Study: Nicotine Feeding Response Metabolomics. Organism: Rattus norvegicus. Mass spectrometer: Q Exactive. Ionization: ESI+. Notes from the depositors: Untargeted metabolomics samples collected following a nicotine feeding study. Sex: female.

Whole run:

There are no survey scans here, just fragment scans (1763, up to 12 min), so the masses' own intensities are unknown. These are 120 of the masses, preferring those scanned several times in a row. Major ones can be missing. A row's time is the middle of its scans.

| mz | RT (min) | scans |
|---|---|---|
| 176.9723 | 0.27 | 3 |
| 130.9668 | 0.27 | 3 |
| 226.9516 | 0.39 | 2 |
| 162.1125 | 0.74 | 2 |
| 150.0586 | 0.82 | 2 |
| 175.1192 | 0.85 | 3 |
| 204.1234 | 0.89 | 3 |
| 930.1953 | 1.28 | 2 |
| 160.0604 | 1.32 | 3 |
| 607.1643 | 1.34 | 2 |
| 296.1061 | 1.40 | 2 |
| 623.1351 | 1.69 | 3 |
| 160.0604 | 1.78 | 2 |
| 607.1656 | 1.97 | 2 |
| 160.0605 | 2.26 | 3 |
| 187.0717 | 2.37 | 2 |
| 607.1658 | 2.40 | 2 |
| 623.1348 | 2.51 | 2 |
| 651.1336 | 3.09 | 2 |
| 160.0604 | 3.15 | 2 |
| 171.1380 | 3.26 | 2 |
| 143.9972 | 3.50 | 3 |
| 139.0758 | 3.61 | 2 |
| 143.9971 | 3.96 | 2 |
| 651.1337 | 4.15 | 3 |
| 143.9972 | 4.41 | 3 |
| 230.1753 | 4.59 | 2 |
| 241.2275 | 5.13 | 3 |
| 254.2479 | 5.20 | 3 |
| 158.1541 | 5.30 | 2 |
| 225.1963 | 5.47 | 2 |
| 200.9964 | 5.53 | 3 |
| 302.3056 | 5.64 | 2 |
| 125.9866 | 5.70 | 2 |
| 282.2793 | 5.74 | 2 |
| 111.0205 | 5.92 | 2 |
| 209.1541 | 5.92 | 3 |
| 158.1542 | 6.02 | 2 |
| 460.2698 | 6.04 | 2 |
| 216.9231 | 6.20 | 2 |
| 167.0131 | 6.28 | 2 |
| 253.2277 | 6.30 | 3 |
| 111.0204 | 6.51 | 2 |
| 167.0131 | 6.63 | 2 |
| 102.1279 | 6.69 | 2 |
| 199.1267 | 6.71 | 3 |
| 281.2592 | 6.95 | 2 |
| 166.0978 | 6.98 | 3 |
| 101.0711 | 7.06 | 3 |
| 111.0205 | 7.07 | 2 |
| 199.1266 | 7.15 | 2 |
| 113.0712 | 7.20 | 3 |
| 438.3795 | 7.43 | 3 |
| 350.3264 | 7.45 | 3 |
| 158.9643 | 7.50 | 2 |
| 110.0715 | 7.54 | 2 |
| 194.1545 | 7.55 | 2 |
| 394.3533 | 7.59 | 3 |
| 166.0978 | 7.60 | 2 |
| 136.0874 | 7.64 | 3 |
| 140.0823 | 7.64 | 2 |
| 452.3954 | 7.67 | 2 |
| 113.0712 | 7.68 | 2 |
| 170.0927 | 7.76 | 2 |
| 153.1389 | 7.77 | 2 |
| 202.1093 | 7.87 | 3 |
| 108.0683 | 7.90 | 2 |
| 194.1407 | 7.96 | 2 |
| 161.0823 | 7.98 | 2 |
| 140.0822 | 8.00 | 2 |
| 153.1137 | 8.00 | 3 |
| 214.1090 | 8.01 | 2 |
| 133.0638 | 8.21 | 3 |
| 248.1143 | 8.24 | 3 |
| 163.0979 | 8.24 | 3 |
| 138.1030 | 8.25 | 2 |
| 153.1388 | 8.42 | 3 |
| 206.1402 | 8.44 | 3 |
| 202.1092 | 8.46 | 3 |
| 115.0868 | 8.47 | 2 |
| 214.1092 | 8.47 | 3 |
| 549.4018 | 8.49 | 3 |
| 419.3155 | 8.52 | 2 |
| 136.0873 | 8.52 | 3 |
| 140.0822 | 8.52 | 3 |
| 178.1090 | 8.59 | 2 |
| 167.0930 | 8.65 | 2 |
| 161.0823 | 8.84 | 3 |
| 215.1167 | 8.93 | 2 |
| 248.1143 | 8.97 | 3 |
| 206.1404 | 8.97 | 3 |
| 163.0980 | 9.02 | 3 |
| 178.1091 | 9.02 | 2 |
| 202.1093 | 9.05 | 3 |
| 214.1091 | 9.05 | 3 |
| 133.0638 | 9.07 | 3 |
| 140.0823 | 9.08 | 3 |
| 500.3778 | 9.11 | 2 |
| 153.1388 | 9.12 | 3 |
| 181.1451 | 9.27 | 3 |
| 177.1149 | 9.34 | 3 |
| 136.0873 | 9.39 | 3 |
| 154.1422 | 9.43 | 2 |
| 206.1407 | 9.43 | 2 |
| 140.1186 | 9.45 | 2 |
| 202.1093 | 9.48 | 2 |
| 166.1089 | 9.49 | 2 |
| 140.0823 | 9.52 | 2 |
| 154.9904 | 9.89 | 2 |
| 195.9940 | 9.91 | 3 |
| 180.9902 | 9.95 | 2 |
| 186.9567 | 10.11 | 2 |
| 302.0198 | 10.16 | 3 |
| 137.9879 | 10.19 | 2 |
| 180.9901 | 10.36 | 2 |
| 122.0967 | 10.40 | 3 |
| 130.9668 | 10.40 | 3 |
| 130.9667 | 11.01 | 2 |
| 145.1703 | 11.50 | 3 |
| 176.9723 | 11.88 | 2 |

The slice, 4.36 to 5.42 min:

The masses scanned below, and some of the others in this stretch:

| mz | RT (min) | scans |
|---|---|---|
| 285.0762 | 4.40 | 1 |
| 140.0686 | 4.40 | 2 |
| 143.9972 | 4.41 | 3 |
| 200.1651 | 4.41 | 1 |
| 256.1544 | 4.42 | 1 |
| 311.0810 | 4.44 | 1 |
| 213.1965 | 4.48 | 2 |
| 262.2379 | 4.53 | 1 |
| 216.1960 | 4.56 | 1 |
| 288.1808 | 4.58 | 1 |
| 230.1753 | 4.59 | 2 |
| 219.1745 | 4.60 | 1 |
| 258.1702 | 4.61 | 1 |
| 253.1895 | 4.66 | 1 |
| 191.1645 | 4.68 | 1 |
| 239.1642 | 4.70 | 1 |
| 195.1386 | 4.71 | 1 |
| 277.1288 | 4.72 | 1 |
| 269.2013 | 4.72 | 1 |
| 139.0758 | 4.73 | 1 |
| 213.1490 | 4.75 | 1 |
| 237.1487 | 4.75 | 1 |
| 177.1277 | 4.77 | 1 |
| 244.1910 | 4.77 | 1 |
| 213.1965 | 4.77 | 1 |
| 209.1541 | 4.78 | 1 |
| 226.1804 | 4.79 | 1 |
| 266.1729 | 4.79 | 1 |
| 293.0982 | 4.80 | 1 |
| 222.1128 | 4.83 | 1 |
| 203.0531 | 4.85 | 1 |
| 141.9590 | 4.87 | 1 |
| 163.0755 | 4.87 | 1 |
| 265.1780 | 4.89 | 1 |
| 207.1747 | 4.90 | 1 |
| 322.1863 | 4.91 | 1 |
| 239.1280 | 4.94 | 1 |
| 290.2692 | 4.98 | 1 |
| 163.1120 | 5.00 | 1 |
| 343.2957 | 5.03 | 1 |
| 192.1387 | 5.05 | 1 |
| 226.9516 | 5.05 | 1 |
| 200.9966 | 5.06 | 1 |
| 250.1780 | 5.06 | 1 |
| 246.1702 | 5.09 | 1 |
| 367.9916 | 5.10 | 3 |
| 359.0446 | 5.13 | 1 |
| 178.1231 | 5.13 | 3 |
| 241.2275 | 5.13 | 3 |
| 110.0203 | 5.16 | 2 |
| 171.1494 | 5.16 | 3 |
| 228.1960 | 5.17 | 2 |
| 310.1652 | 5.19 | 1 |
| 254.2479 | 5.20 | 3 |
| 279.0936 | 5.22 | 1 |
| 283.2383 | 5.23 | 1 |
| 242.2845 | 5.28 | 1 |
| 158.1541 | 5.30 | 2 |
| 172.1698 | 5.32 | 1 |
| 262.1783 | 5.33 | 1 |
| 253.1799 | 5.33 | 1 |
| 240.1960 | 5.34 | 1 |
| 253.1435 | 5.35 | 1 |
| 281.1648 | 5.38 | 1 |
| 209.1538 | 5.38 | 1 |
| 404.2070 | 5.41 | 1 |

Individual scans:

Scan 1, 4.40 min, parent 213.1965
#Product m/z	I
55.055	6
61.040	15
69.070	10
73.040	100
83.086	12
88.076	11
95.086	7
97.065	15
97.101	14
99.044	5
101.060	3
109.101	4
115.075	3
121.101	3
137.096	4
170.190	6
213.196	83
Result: Ion formula probably C12H25N2O+. Confidence 0.63.
Candidates for C12H24N2O [M+H]+, with the chance of each: CCCCCCCCC=CCNC(N)=O (in silico): 0.17; none of these: 0.83
Peak formulas, by exact mass: 55.055 C4H7+; 69.070 C5H9+; 73.040 C2H5N2O+; 83.086 C6H11+; 88.076 C4H10NO+; 95.086 C7H11+; 97.065 C6H9O+; 97.101 C7H13+; 109.101 C8H13+; 170.190 C11H24N+ (loss of HNCO); 213.196 C12H25N2O+ (precursor)

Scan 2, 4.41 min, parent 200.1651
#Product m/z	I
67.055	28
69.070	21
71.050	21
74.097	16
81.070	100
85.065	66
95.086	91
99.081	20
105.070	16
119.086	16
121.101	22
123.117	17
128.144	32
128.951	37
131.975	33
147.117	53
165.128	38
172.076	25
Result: Composition C11H22NO2+; not identified further. Confidence 0.96.
Peak formulas, by exact mass: 67.055 C5H7+; 69.070 C5H9+; 71.050 C4H7O+; 81.070 C6H9+; 85.065 C5H9O+; 95.086 C7H11+; 99.081 C6H11O+; 105.070 C8H9+; 119.086 C9H11+; 121.101 C9H13+; 123.117 C9H15+ (loss of C2H7NO2); 147.117 C11H15+ (loss of 2 H2O + NH3); 165.128 C11H17O+ (loss of H2O + NH3)

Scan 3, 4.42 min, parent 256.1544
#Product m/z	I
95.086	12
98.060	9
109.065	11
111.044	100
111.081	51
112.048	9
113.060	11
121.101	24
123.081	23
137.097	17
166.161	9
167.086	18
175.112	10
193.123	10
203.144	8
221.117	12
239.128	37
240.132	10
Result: Ion C13H22NO4+, likely [M+NH4]+ of C13H18O4; structure open. Confidence 0.93.
Peak formulas, by exact mass: 95.086 C7H11+; 109.065 C7H9O+; 111.044 C6H7O2+; 111.081 C7H11O+; 113.060 C6H9O2+; 121.101 C9H13+; 123.081 C8H11O+; 137.097 C9H13O+; 167.086 C13H11+; 175.112 C12H15O+; 193.123 C12H17O2+ (loss of CH5NO2); 221.117 C13H17O3+ (loss of H2O + NH3); 239.128 C13H19O4+ (loss of NH3)

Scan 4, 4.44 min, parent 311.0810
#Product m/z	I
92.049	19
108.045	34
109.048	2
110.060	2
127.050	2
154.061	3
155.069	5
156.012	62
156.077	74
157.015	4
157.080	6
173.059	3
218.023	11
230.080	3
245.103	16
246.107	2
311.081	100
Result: Sulfadimethoxine, C12H14N4O4S, [M+H]+, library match (level 2). SMILES c1(S(=O)(=O)Nc2cc(OC)nc(OC)n2)ccc(N)cc1 Could also be Sulfadoxine (COc1ncnc(NS(=O)(=O)c2ccc(N)cc2)c1OC).
Peak formulas, by exact mass: 92.049 C6H6N+; 108.045 C6H6NO+; 110.060 C6H8NO+; 127.050 C5H7N2O2+; 154.061 C6H8N3O2+; 156.012 C6H6NO2S+; 156.077 C6H10N3O2+; 218.023 C6H8N3O4S+ (loss of C6H7N); 245.103 C12H13N4O2+ (loss of H2O2S); 311.081 C12H15N4O4S+ (precursor)

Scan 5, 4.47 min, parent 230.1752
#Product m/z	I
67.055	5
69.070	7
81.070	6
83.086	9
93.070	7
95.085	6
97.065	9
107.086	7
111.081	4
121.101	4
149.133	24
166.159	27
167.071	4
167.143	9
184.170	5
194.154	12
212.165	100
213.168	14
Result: Ion C12H24NO3+, likely [M+H]+ of C12H23NO3; structure open. Confidence 0.96. Class: Fatty Acyls.
Candidates for C12H23NO3 [M+H]+, with the chance of each: 12-amino-12-oxododecanoic acid, NC(=O)CCCCCCCCCCC(=O)O (in silico): 0.21; none of these: 0.79
Peak formulas, by exact mass: 67.055 C5H7+; 69.070 C5H9+; 81.070 C6H9+; 83.086 C6H11+; 93.070 C7H9+; 95.085 C7H11+; 97.065 C6H9O+; 107.086 C8H11+; 111.081 C7H11O+; 121.101 C9H13+; 149.133 C11H17+; 166.159 C11H20N+ (loss of CH2O2 + H2O); 167.143 C11H19O+ (loss of CH5NO2); 184.170 C11H22NO+ (loss of CH2O2); 194.154 C12H20NO+ (loss of 2 H2O); 212.165 C12H22NO2+ (loss of H2O)

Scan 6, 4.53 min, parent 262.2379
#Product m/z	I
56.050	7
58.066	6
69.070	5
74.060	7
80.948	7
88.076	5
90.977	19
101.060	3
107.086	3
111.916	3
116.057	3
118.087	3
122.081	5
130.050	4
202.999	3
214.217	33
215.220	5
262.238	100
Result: Composition C14H32NO3+; not identified further. Confidence 0.94.
Candidates for C14H32NO3 [M]+, with the chance of each: CCCCCCCCCC[N+](O)(CCO)CCO (in silico): 0.15; none of these: 0.85
Peak formulas, by exact mass: 56.050 C3H6N+; 58.066 C3H8N+; 69.070 C5H9+; 74.060 C3H8NO+; 88.076 C4H10NO+; 101.060 C5H9O2+; 107.086 C8H11+; 118.087 C5H12NO2+; 122.081 C4H12NO3+; 214.217 C13H28NO+ (loss of CH4O2); 262.238 C14H32NO3+ (precursor)

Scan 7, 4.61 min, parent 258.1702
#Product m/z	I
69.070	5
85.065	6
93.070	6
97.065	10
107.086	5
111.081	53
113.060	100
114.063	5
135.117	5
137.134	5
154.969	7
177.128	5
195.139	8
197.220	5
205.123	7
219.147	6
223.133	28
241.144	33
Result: Composition C13H24NO4+; not identified further. Confidence 1.00.
Peak formulas, by exact mass: 69.070 C5H9+; 85.065 C5H9O+; 93.070 C7H9+; 97.065 C6H9O+; 107.086 C8H11+; 111.081 C7H11O+; 113.060 C6H9O2+; 135.117 C10H15+; 137.134 C10H17+; 177.128 C12H17O+; 195.139 C12H19O2+ (loss of CH5NO2); 205.123 C13H17O2+ (loss of 2 H2O + NH3); 223.133 C13H19O3+ (loss of H2O + NH3); 241.144 C13H21O4+ (loss of NH3)

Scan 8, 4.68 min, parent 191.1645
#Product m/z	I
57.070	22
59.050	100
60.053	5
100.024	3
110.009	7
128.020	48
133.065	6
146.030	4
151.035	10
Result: Ion C10H23O3+, likely [M+H]+ of C10H22O3; structure open. Confidence 0.92. Class: Organooxygen compounds.
Candidates for C10H22O3 [M+H]+, with the chance of each: 1-(1-butoxypropan-2-yloxy)propan-2-ol, CCCCOCC(C)OCC(C)O: 0.27; 2-(2-butoxypropoxy)propan-1-ol, CCCCOC(C)COC(C)CO: 0.05; 3-(3-butoxypropoxy)propan-1-ol, CCCCOCCCOCCCO (in silico): 0.03; 1-(2-butoxypropoxy)propan-2-ol, CCCCOC(C)COCC(C)O: 0.03; none of these: 0.62
Peak formulas, by exact mass: 57.070 C4H9+; 59.050 C3H7O+

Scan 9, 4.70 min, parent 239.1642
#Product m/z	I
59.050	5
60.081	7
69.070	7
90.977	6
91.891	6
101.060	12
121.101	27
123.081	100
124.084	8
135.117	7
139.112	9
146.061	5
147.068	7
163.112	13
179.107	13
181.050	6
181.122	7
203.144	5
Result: Ion C14H23O3+, likely [M+H]+ of C14H22O3; structure open. Confidence 0.90.
Peak formulas, by exact mass: 59.050 C3H7O+; 69.070 C5H9+; 101.060 C5H9O2+; 121.101 C9H13+; 123.081 C8H11O+; 135.117 C10H15+; 139.112 C9H15O+; 163.112 C11H15O+ (loss of C3H8O2); 179.107 C11H15O2+ (loss of C3H8O); 181.122 C11H17O2+ (loss of C3H6O); 203.144 C14H19O+ (loss of 2 H2O)

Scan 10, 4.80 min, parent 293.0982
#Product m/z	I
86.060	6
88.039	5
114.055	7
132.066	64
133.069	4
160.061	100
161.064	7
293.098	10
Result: C10H16N2O8, seen as [M+H]+. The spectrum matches EDTA, C(=O)(O)CN(CCN(CC(=O)O)CC(=O)O)CC(=O)O (MSI level 2).
Peak formulas, by exact mass: 86.060 C4H8NO+; 88.039 C3H6NO2+; 114.055 C5H8NO2+; 132.066 C5H10NO3+; 160.061 C6H10NO4+ from *CCN(CC(=O)O)CC(=O)O; 293.098 C10H17N2O8+ (precursor)

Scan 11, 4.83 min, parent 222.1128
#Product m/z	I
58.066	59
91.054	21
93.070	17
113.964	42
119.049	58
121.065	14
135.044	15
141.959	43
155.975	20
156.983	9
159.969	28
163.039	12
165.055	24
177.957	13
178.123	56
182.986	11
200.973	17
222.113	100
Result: Composition C12H16NO3+; not identified further. Confidence 1.00.
Peak formulas, by exact mass: 58.066 C3H8N+; 91.054 C7H7+; 93.070 C7H9+; 119.049 C8H7O+; 121.065 C8H9O+; 135.044 C8H7O2+ (loss of C4H9NO); 163.039 C9H7O3+ (loss of C3H9N); 165.055 C9H9O3+ (loss of C3H7N); 178.123 C11H16NO+ (loss of CO2); 222.113 C12H16NO3+ (precursor)

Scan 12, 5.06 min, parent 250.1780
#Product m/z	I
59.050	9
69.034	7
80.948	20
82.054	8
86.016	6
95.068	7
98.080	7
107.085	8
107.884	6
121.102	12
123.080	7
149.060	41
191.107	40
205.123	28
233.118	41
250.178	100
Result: Composition C13H25NNaO2+; not identified further. This ion alone may not settle the call. Some main peaks are unassigned, so the spectrum may be mixed.

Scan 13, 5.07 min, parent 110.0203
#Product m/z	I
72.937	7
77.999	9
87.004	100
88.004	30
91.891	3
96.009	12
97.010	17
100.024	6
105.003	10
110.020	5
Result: Likely inorganic or metal-containing ion. Confidence 0.91.

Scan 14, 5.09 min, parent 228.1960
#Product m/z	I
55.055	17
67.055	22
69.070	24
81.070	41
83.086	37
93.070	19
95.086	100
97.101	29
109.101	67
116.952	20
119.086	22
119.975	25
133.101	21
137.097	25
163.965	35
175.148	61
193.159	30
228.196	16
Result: Composition C13H26NO2+; not identified further. Confidence 1.00. Class: Fatty Acyls.
Peak formulas, by exact mass: 55.055 C4H7+; 67.055 C5H7+; 69.070 C5H9+; 81.070 C6H9+; 83.086 C6H11+; 93.070 C7H9+; 95.086 C7H11+; 97.101 C7H13+; 109.101 C8H13+; 119.086 C9H11+; 133.101 C10H13+; 175.148 C13H19+ (loss of 2 H2O + NH3); 193.159 C13H21O+ (loss of H2O + NH3); 228.196 C13H26NO2+ (precursor)

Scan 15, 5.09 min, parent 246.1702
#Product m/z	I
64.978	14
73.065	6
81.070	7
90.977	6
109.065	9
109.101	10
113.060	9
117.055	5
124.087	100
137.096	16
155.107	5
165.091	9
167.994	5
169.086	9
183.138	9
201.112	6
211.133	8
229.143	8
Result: Ion formula probably C12H24NO4+.

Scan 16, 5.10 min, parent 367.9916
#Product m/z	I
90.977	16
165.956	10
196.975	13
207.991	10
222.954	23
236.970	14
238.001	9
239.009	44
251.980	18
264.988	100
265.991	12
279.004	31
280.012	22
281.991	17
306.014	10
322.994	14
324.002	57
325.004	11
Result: Likely metal adduct ion. Confidence 0.78.

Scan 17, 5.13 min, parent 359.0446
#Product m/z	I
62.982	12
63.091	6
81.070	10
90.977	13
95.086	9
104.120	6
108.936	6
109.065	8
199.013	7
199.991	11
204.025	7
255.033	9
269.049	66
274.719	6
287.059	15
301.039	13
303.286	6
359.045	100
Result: Candidate ion formulas, none certain: C15H11N4O5S+ 0.37. Small ions: 95.086 C7H11+, 81.070 C6H9+.

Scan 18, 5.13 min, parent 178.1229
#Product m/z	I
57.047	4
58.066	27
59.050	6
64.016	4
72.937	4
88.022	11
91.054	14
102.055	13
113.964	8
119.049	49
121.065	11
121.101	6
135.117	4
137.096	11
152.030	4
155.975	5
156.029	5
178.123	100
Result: Composition C11H16NO+; not identified further. Confidence 0.99.
Candidates for C11H16NO [M]+, with the chance of each: (2-formylphenyl)methyl-trimethylazanium, C[N+](C)(C)Cc1ccccc1C=O: 0.08; [(E)-2-(4-hydroxyphenyl)ethenyl]-trimethylazanium, C[N+](C)(C)C=Cc1ccc(O)cc1: 0.05; none of these: 0.87
Peak formulas, by exact mass: 58.066 C3H8N+; 59.050 C3H7O+; 91.054 C7H7+ (loss of C4H9NO); 119.049 C8H7O+ (loss of C3H9N); 121.065 C8H9O+ (loss of C3H7N); 121.101 C9H13+ (loss of C2H3NO); 135.117 C10H15+ (loss of HNCO); 137.096 C9H13O+ (loss of C2H3N); 178.123 C11H16NO+ (precursor)

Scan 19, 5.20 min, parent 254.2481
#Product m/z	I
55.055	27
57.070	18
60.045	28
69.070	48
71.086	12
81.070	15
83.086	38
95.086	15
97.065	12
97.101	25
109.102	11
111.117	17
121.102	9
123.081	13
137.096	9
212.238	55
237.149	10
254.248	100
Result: Ion C16H32NO+, likely [M+H]+ of C16H31NO; structure open. Confidence 0.78.
Peak formulas, by exact mass: 55.055 C4H7+; 57.070 C4H9+; 60.045 C2H6NO+; 69.070 C5H9+; 71.086 C5H11+; 81.070 C6H9+; 83.086 C6H11+; 95.086 C7H11+; 97.065 C6H9O+; 97.101 C7H13+; 109.102 C8H13+; 111.117 C8H15+; 121.102 C9H13+; 123.081 C8H11O+; 137.096 C9H13O+; 212.238 C14H30N+ (loss of C2H2O); 254.248 C16H32NO+ (precursor)

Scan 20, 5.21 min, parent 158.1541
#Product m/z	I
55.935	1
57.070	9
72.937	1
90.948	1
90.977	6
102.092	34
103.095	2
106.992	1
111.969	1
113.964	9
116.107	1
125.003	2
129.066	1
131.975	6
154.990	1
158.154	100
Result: Ion C9H20NO+, likely [M+H]+ of C9H19NO; structure open. Confidence 0.83.
Candidates for C9H19NO [M+H]+, with the chance of each: N-(2-methylpropyl)pentanamide, CCCCC(=O)NCC(C)C: 0.11; 3-methyl-N-(2-methylpropyl)butanamide, CC(C)CNC(=O)CC(C)C: 0.08; N,N-dibutylformamide, CCCCN(C=O)CCCC: 0.04; none of these: 0.77
Peak formulas, by exact mass: 57.070 C4H9+; 102.092 C5H12NO+ (loss of C4H8); 116.107 C6H14NO+ (loss of C3H6); 158.154 C9H20NO+ (precursor)

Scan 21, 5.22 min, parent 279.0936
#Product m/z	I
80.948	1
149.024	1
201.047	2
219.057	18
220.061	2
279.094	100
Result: Ion formula probably C18H16OP+.

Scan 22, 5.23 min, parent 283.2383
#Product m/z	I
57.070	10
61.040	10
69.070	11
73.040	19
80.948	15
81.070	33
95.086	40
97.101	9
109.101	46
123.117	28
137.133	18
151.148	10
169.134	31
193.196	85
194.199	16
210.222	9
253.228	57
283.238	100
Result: Ion C16H31N2O2+, likely [M+H]+ of C16H30N2O2; structure open. Confidence 0.85.
Peak formulas, by exact mass: 57.070 C4H9+; 69.070 C5H9+; 73.040 C2H5N2O+; 81.070 C6H9+; 95.086 C7H11+; 97.101 C7H13+; 109.101 C8H13+; 123.117 C9H15+; 137.133 C10H17+; 151.148 C11H19+; 169.134 C9H17N2O+; 193.196 C14H25+ (loss of C2H6N2O2); 210.222 C14H28N+ (loss of C2H3NO2); 253.228 C15H29N2O+ (loss of CH2O); 283.238 C16H31N2O2+ (precursor)

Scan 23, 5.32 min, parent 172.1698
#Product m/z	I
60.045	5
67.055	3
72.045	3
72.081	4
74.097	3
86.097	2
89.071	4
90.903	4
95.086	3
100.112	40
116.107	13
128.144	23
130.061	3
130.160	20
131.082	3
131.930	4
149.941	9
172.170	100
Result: Ion C10H22NO+, likely [M+H]+ of C10H21NO; structure open. Confidence 0.88.
Peak formulas, by exact mass: 60.045 C2H6NO+; 67.055 C5H7+; 72.045 C3H6NO+; 72.081 C4H10N+; 74.097 C4H12N+ (loss of C6H10O); 86.097 C5H12N+ (loss of C5H10O); 95.086 C7H11+; 100.112 C6H14N+ (loss of C4H8O); 116.107 C6H14NO+ (loss of C4H8); 128.144 C8H18N+ (loss of C2H4O); 130.160 C8H20N+ (loss of C2H2O); 172.170 C10H22NO+ (precursor)

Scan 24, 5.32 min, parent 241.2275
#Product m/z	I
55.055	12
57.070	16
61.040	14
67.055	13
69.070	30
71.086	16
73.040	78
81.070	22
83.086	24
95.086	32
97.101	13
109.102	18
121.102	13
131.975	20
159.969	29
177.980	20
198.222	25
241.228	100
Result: Ion formula probably C14H29N2O+. Confidence 0.79.
Peak formulas, by exact mass: 55.055 C4H7+; 57.070 C4H9+; 67.055 C5H7+; 69.070 C5H9+; 71.086 C5H11+; 73.040 C2H5N2O+; 81.070 C6H9+; 83.086 C6H11+; 95.086 C7H11+; 97.101 C7H13+; 109.102 C8H13+; 121.102 C9H13+; 198.222 C13H28N+ (loss of HNCO); 241.228 C14H29N2O+ (precursor)

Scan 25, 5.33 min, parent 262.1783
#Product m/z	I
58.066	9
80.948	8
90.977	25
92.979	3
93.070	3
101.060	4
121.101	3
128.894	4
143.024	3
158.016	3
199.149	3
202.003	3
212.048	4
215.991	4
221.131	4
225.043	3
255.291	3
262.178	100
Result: Likely inorganic or metal-containing ion. A better scan would help confirm this. Confidence 0.78.

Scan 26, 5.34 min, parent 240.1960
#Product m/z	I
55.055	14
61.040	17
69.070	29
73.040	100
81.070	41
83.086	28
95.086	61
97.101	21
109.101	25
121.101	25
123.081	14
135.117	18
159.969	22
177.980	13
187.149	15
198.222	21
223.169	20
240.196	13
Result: Ion C14H26NO2+, likely [M+NH4]+ of C14H22O2; structure open. Confidence 0.81.
Peak formulas, by exact mass: 55.055 C4H7+; 69.070 C5H9+; 81.070 C6H9+; 83.086 C6H11+; 95.086 C7H11+; 97.101 C7H13+; 109.101 C8H13+; 121.101 C9H13+; 123.081 C8H11O+; 135.117 C10H15+; 187.149 C14H19+ (loss of 2 H2O + NH3); 223.169 C14H23O2+ (loss of NH3); 240.196 C14H26NO2+ (precursor)

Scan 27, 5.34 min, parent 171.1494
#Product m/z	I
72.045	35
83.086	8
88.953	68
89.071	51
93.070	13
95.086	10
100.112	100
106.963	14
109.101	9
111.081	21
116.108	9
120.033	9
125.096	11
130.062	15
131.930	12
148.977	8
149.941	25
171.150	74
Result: Ion C9H19N2O+, likely [M+H]+ of C9H18N2O; structure open. Confidence 0.83.
Peak formulas, by exact mass: 72.045 C3H6NO+ (loss of C6H13N); 83.086 C6H11+ (loss of C3H8N2O); 89.071 C3H9N2O+ (loss of C6H10); 93.070 C7H9+; 95.086 C7H11+ (loss of C2H8N2O); 100.112 C6H14N+ (loss of C3H5NO); 109.101 C8H13+ (loss of CH6N2O); 111.081 C7H11O+ (loss of C2H8N2); 116.108 C6H14NO+ (loss of C3H5N); 125.096 C8H13O+ (loss of CH6N2); 171.150 C9H19N2O+ (precursor)

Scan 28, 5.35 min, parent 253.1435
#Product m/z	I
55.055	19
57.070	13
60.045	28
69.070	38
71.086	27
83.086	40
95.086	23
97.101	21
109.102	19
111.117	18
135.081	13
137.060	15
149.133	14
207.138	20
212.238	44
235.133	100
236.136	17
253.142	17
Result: Ion C14H21O4+, likely [M+H]+ of C14H20O4; structure open. Confidence 0.85.
Peak formulas, by exact mass: 55.055 C4H7+; 57.070 C4H9+; 69.070 C5H9+; 71.086 C5H11+; 83.086 C6H11+; 95.086 C7H11+; 97.101 C7H13+; 109.102 C8H13+; 111.117 C8H15+; 135.081 C9H11O+; 137.060 C8H9O2+; 149.133 C11H17+; 207.138 C13H19O2+ (loss of CH2O2); 235.133 C14H19O3+ (loss of H2O); 253.142 C14H21O4+ (precursor)

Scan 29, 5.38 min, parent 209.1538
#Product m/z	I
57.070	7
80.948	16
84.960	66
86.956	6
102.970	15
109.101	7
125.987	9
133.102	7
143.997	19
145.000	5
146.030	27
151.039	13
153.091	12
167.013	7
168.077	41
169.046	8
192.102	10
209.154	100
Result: Composition C13H21O2+; not identified further. A better scan would help confirm this. Some main peaks are unassigned, so the spectrum may be mixed.

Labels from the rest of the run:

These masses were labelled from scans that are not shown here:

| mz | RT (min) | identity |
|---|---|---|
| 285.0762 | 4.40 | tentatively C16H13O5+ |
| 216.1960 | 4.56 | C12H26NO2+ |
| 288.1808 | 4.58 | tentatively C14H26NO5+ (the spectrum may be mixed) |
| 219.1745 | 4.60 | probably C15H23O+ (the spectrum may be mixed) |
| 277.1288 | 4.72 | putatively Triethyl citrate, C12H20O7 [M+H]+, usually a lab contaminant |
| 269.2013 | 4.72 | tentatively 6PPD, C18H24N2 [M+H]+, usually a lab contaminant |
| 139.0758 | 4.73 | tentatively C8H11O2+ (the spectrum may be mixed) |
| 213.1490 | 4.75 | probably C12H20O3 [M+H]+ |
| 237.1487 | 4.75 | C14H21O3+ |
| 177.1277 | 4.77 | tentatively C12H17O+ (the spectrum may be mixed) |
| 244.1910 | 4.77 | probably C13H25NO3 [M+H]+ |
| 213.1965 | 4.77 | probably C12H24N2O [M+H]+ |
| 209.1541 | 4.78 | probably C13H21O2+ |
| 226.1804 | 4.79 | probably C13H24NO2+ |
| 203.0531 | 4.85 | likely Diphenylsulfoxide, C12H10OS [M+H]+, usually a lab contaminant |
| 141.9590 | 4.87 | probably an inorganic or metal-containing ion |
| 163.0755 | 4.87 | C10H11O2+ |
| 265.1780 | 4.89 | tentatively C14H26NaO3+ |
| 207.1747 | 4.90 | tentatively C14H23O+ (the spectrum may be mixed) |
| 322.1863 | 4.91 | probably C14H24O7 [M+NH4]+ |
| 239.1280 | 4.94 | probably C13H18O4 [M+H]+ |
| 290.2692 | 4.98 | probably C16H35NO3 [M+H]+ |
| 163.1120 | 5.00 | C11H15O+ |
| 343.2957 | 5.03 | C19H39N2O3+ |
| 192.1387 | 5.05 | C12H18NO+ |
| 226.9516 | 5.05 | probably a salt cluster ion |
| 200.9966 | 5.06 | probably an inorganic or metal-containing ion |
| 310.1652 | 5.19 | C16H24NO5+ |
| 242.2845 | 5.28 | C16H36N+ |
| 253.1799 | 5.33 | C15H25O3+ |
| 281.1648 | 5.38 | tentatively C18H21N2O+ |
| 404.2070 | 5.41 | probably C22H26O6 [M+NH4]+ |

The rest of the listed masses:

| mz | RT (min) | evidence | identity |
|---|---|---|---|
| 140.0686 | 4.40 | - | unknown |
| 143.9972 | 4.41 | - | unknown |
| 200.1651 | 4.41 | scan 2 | C11H22NO2+ |
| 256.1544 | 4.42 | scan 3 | probably C13H18O4 [M+NH4]+ |
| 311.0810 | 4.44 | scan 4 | putatively Sulfadimethoxine or an isomer, C12H14N4O4S [M+H]+, often an added standard |
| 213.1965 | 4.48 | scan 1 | tentatively C12H25N2O+ |
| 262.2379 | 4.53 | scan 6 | C14H32NO3+ |
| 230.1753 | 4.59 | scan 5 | probably C12H23NO3 [M+H]+ |
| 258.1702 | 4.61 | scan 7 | C13H24NO4+ |
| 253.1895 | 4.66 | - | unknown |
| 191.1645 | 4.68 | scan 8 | probably C10H22O3 [M+H]+ |
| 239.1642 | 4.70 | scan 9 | probably C14H22O3 [M+H]+ |
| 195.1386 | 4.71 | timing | probably [M+H-H2O]+ of the molecule that gives 213.1490 (C12H20O3) |
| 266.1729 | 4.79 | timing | probably [M+Na]+ of the molecule that gives 244.1910 (C13H25NO3) |
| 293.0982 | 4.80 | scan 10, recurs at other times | putatively EDTA, C10H16N2O8 [M+H]+, usually a lab contaminant (perhaps background, or a peak's tail) |
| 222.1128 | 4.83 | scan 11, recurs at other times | C12H16NO3+ (perhaps background, or a peak's tail) |
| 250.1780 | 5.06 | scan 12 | probably C13H25NNaO2+ (the spectrum may be mixed) |
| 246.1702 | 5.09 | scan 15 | tentatively C12H24NO4+ |
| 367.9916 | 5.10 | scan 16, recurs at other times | probably a metal adduct ion (perhaps background, or a peak's tail) |
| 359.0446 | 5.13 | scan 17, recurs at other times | unknown (perhaps background, or a peak's tail) |
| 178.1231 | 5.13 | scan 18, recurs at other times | C11H16NO+ (perhaps background, or a peak's tail) |
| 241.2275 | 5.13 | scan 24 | tentatively C14H29N2O+ |
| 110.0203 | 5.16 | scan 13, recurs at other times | probably an inorganic or metal-containing ion (perhaps background, or a peak's tail) |
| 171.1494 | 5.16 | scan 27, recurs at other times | probably C9H18N2O [M+H]+ (perhaps background, or a peak's tail) |
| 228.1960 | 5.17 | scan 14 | C13H26NO2+ |
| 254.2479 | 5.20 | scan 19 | probably C16H31NO [M+H]+ |
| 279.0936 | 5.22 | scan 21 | tentatively C18H16OP+ |
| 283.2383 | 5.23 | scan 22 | probably C16H30N2O2 [M+H]+ |
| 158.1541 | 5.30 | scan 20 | probably C9H19NO [M+H]+ |
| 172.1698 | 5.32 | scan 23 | probably C10H21NO [M+H]+ |
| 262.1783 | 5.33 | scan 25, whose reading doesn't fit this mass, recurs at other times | unknown (perhaps background, or a peak's tail) |
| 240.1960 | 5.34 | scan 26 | probably C14H22O2 [M+NH4]+ |
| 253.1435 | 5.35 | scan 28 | probably C14H20O4 [M+H]+ |
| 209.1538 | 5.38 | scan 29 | probably C13H21O2+ (the spectrum may be mixed) |

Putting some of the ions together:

- At 4.75 min, 2 masses probably come from one molecule, C12H20O3: 213.1490 [M+H]+ and 195.1386 [M+H-H2O]+.
- At 4.77 min, 2 masses probably come from one molecule, C13H25NO3: 244.1910 [M+H]+ and 266.1729 [M+Na]+.